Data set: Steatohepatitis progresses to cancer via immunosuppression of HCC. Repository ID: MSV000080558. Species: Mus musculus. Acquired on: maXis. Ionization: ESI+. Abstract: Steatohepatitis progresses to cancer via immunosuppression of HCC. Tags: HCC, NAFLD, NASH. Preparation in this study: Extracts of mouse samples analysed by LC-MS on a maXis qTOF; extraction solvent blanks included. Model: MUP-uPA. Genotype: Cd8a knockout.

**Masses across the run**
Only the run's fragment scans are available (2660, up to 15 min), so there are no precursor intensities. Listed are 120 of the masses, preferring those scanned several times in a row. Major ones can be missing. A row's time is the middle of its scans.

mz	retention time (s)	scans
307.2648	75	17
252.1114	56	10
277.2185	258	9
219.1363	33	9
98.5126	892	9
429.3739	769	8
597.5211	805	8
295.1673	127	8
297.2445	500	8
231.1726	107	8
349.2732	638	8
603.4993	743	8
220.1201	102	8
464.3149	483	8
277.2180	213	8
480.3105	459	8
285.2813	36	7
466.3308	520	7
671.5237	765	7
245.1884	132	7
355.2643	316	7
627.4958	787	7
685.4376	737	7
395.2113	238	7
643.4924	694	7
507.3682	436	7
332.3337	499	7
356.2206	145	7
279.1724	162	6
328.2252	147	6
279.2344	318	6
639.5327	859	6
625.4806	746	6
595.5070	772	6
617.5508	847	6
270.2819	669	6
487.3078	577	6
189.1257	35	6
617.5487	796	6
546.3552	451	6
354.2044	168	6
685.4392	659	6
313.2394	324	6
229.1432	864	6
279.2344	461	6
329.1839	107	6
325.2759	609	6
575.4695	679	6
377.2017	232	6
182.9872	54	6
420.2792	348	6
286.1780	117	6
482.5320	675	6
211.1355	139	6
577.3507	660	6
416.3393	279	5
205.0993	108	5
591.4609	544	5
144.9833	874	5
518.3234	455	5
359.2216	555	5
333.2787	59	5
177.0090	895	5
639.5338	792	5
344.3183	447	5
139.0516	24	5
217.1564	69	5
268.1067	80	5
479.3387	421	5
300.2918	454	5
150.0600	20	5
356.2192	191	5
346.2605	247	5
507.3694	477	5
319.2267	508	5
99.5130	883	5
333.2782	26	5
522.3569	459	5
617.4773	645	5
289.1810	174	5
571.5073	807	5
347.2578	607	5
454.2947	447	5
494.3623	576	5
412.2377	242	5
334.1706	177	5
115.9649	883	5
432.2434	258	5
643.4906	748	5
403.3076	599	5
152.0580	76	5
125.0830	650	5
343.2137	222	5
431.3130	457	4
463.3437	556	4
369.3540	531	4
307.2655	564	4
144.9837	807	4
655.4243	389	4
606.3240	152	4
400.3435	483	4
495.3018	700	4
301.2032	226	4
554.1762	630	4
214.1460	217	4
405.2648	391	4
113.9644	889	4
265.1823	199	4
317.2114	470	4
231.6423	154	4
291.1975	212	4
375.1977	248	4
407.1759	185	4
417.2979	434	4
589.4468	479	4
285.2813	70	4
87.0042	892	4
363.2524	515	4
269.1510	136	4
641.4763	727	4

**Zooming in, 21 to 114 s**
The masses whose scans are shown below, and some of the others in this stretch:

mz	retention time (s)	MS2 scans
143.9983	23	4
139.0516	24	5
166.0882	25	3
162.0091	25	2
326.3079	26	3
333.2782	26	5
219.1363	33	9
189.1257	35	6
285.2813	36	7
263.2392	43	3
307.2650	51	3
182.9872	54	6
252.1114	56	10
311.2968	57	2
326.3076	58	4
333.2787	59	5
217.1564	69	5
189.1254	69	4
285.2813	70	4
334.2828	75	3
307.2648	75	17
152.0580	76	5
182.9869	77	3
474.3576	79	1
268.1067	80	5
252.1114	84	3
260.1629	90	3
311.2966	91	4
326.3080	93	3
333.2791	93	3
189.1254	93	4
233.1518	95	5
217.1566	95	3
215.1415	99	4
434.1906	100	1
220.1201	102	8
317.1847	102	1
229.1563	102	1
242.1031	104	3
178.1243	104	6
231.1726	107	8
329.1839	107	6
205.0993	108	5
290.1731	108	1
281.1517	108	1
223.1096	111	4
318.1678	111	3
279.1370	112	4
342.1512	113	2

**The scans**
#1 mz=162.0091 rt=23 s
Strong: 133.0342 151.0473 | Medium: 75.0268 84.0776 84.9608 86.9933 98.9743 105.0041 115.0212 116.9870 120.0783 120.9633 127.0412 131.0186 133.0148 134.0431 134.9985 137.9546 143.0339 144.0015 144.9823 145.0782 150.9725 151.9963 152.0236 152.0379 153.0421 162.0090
Losses from the precursor: NH3 to 144.9823, HCN to 134.9985, CH3NO to 116.9870. No confident formula. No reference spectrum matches.

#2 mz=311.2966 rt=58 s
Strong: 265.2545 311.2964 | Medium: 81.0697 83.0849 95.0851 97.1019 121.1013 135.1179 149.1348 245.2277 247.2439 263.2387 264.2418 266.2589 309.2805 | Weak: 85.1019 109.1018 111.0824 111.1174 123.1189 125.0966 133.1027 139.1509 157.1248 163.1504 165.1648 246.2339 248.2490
C20H38O2, [M+H]+: FA 18:1 ethyl ester or an isomer (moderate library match). Compound class: fatty acid ester.
Fragment ions:
  81.0697 C6H9+
  83.0849 C6H11+
  85.1019 C6H13+
  95.0851 C7H11+
  97.1019 C7H13+
  109.1018 C8H13+
  111.1174 C8H15+
  121.1013 C9H13+
  125.0966 C8H13O+
  135.1179 C10H15+
  165.1648 C12H21+
  247.2439 C18H31+
  265.2545 C18H33O+
  311.2964 precursor

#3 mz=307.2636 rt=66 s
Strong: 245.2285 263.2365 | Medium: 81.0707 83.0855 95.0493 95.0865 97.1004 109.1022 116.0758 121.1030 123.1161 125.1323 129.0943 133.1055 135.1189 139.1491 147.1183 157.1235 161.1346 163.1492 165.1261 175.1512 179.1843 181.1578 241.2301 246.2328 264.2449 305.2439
The ion is C20H35O2+. Likely class: Fatty Acyls.
Fragment ions:
  81.0707 C6H9+
  83.0855 C6H11+
  95.0493 C6H7O+
  95.0865 C7H11+
  97.1004 C7H13+
  109.1022 C8H13+
  123.1161 C9H15+
  125.1323 C9H17+
  139.1491 C10H19+
  147.1183 C11H15+
  157.1235 C9H17O2+
  163.1492 C12H19+
  165.1261 C11H17O+
  181.1578 C12H21O+
  245.2285 C18H29+
  263.2365 C18H31O+

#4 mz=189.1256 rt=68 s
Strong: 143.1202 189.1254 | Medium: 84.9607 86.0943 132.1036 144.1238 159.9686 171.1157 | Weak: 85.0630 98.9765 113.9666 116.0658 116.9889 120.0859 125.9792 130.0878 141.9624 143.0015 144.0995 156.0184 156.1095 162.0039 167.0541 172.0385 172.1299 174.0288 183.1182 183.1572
Losses from the precursor: H2O to 171.1157, CH2O2 to 143.1202. Fragments with one fitting formula: 130.0878 C6H12NO2+. No confident formula. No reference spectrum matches.

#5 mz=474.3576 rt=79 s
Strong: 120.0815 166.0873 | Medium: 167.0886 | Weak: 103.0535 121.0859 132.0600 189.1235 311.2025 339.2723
The ion is C29H48NO4+. Likely class: Carboxylic acids and derivatives.
Fragment ions:
  120.0815 C8H10N+
  166.0873 C9H12NO2+

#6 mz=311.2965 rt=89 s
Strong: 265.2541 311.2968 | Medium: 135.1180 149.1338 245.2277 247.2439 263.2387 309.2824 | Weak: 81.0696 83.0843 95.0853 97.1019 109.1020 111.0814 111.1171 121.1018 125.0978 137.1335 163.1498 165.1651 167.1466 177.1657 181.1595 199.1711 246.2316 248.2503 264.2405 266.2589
The ion is C20H39O2+. Likely class: Fatty Acyls. Possibly formed in the source.
Fragment ions:
  81.0696 C6H9+
  83.0843 C6H11+
  95.0853 C7H11+
  97.1019 C7H13+
  109.1020 C8H13+
  111.0814 C7H11O+
  111.1171 C8H15+
  121.1018 C9H13+
  135.1180 C10H15+
  137.1335 C10H17+
  149.1338 C11H17+
  165.1651 C12H21+
  181.1595 C12H21O+
  199.1711 C12H23O2+
  245.2277 C18H29+
  247.2439 C18H31+
  263.2387 C18H31O+
  265.2541 C18H33O+
  311.2968 precursor

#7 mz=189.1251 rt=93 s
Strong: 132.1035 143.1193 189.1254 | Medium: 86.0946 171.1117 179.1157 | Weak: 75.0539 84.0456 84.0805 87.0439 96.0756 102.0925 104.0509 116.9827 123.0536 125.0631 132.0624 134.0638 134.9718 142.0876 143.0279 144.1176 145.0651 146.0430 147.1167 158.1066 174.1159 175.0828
The ion is C8H17N2O3+. Likely class: Carboxylic acids and derivatives. Possibly formed in the source.
Fragment ions:
  75.0539 C2H7N2O+
  86.0946 C5H12N+
  132.1035 C6H14NO2+
  143.1193 C7H15N2O+
  171.1117 C8H15N2O2+
  189.1254 precursor

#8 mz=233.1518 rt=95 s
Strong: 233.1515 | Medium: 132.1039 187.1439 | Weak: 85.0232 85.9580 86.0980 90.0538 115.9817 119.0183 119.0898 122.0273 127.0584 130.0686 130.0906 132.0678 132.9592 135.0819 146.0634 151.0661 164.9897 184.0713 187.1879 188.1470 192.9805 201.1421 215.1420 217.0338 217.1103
The ion is C10H21N2O4+. This scan alone may not settle the call.

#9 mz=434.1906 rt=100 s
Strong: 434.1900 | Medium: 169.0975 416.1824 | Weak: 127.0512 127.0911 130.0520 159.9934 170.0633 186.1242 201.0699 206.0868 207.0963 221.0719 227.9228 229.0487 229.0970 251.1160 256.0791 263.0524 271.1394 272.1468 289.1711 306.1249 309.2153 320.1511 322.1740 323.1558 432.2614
Tentative composition C17H32N5O4S2+. This scan alone may not settle the call.
Fragment ions:
  127.0512 C5H7N2O2+
  169.0975 C8H13N2O2+
  170.0633 C8H12NOS+
  186.1242 C8H16N3O2+
  263.0524 C9H15N2O3S2+
  271.1394 C11H19N4O4+
  289.1711 C12H25N4O2S+
  416.1824 C17H30N5O3S2+
  434.1900 precursor

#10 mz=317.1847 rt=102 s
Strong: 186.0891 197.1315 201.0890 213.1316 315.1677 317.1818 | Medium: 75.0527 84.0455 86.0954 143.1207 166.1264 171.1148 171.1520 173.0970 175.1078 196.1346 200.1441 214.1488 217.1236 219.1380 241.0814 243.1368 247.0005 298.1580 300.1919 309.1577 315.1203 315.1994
Tentative composition C13H25N4O5+. This scan alone may not settle the call.

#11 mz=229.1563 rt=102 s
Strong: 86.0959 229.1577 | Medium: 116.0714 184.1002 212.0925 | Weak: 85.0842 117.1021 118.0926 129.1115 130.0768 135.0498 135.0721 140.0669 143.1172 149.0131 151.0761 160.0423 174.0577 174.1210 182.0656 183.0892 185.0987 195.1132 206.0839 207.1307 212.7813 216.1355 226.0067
Fragments with one fitting formula: 117.1021 C5H13N2O+, 116.0714 C5H10NO2+, 86.0959 C5H12N+. Commonly read as 86.0959 (leucine or isoleucine immonium), though other structures fit. No confident formula. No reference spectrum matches.

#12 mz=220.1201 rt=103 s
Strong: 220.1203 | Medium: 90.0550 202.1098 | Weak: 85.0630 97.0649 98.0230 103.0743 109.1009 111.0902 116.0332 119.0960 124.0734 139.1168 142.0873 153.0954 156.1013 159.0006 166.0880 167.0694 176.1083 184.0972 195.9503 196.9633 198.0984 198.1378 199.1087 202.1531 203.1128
Likely pantothenic acid, CC(C)(CO)C(O)C(=O)NCCC(=O)O (C9H17NO5, [M+H]+). Likely class: Organooxygen compounds.
Ranked candidates for C9H17NO5 [M+H]+:
  pantothenic acid, CC(C)(CO)C(O)C(=O)NCCC(=O)O 0.86
  other 0.14
Fragment ions:
  85.0630 C5H9O+
  90.0550 C3H8NO2+
  97.0649 C6H9O+
  98.0230 C4H4NO2+
  103.0743 C5H11O2+
  109.1009 C8H13+
  116.0332 C4H6NO3+
  142.0873 C7H12NO2+
  156.1013 C8H14NO2+
  167.0694 C9H11O3+
  184.0972 C9H14NO3+
  220.1203 precursor

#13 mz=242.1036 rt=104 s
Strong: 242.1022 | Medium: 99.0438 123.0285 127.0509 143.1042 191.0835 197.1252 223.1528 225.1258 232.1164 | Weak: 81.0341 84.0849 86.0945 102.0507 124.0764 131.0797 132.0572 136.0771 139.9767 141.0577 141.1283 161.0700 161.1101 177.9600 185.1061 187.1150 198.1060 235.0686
Appears at about the same time as scan 12, and the two masses fit one molecule, C9H17NO5, as [M+H]+ there and [M+Na]+ here. From this scan alone: Tentative composition C11H16NO5+. This scan alone may not settle the call.

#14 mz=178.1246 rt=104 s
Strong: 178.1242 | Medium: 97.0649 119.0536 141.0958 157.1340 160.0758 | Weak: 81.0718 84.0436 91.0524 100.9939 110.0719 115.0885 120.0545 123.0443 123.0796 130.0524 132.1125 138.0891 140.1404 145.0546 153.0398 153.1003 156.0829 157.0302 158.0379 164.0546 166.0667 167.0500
Tentative composition C11H16NO+. This scan alone may not settle the call.

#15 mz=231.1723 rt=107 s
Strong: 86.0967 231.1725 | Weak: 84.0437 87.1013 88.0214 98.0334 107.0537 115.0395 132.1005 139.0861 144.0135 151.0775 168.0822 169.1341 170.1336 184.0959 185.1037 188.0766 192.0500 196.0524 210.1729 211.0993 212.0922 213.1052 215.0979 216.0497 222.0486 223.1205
Tentative composition C11H23N2O3+. Likely class: Carboxylic acids and derivatives.
Fragment ions:
  86.0967 C5H12N+
  115.0395 C5H7O3+
  132.1005 C6H14NO2+
  231.1725 precursor

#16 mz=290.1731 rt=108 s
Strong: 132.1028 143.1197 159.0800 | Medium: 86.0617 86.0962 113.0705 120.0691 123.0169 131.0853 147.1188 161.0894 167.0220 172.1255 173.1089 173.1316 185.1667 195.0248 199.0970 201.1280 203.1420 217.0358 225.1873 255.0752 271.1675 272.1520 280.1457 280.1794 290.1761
The ion is C12H24N3O5+. This scan alone may not settle the call.

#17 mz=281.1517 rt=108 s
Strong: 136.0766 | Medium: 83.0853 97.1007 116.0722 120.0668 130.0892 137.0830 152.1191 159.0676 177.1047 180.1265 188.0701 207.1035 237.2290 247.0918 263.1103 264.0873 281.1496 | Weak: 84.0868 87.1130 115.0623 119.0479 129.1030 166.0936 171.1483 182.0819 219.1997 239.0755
Ion C14H21N2O4+, likely [M+H]+ of C14H20N2O4; structure open. This scan alone may not settle the call.
Ranked candidates for C14H20N2O4 [M+H]+:
  Tyrosyl-Valine, CC(C)C(NC(=O)C(N)Cc1ccc(O)cc1)C(=O)O 0.26
  CCCC(NC(=O)C(N)Cc1ccc(O)cc1)C(=O)O (in silico) 0.04
  other 0.70
Fragment ions:
  83.0853 C6H11+
  97.1007 C7H13+
  116.0722 C5H10NO2+
  119.0479 C8H7O+
  120.0668 C4H10NO3+
  129.1030 C6H13N2O+
  136.0766 C8H10NO+
  182.0819 C9H12NO3+
  188.0701 C11H10NO2+
  207.1035 C12H15O3+
  281.1496 precursor

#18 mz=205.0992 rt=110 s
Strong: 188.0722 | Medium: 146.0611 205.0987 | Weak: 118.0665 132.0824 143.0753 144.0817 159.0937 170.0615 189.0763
Likely Tryptophan, NC(Cc1c[nH]c2ccccc12)C(=O)O (C11H12N2O2, [M+H]+). Likely class: Indoles and derivatives.
Ranked candidates for C11H12N2O2 [M+H]+:
  Tryptophan, NC(Cc1c[nH]c2ccccc12)C(=O)O 0.84
  other 0.16
Fragment ions:
  144.0817 C10H10N+
  146.0611 C9H8NO+
  188.0722 C11H10NO2+
  205.0987 precursor

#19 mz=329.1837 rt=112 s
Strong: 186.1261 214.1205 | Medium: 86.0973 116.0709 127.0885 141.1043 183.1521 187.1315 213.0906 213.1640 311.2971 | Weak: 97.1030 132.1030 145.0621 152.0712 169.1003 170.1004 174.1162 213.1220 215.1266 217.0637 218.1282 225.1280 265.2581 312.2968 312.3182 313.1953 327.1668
Tentative composition C14H25N4O5+. This scan alone may not settle the call.
Ranked candidates for C14H24N4O5 [M+H]+:
  Asn-Val-Pro, CC(C)C(NC(=O)C(N)CC(N)=O)C(=O)N1CCCC1C(=O)O 0.12
  other 0.88
Fragment ions:
  86.0973 C5H12N+
  116.0709 C5H10NO2+
  132.1030 C6H14NO2+
  145.0621 C5H9N2O3+
  152.0712 C8H10NO2+
  186.1261 C13H16N+
  213.1220 C10H17N2O3+
  218.1282 C12H16N3O+

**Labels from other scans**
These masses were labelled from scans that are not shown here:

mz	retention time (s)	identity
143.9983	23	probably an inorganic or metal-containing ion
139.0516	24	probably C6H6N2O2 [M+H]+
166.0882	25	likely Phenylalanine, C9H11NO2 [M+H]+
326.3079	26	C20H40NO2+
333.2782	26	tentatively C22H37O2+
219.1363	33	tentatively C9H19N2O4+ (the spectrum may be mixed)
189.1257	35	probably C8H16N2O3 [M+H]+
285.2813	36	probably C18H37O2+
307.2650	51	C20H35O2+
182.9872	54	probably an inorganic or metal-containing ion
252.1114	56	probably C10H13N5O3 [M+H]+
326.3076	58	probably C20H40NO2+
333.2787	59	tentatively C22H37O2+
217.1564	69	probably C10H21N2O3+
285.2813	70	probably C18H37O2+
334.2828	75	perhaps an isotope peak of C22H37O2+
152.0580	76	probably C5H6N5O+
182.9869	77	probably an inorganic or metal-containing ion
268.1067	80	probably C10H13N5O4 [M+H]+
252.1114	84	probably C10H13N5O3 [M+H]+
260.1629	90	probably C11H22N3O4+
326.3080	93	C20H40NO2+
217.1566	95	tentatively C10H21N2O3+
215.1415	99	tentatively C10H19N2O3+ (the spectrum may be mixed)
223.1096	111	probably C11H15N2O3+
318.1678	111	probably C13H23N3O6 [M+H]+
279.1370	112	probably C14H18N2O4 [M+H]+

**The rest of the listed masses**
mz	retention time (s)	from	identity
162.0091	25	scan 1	unassigned
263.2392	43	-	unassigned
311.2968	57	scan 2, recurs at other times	tentatively FA 18:1 ethyl ester or an isomer, C20H38O2 [M+H]+ (perhaps background, or a peak's tail)
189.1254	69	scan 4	unassigned
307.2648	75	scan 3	C20H35O2+
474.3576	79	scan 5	C29H48NO4+
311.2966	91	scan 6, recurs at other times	C20H39O2+ (perhaps background, or a peak's tail)
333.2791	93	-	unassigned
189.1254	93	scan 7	C8H17N2O3+
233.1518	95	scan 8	probably C10H21N2O4+
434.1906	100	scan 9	tentatively C17H32N5O4S2+
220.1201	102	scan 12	likely pantothenic acid, C9H17NO5 [M+H]+
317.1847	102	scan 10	tentatively C13H25N4O5+
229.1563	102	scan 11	unassigned
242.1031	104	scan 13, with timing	tentatively C11H16NO5+, though it may just be [M+Na]+ of the molecule that gives 220.1201 (likely pantothenic acid)
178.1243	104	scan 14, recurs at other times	tentatively C11H16NO+ (perhaps background, or a peak's tail)
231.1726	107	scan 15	tentatively C11H23N2O3+
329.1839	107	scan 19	tentatively C14H25N4O5+
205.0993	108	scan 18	likely Tryptophan, C11H12N2O2 [M+H]+
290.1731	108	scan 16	probably C12H24N3O5+
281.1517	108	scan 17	probably C14H20N2O4 [M+H]+
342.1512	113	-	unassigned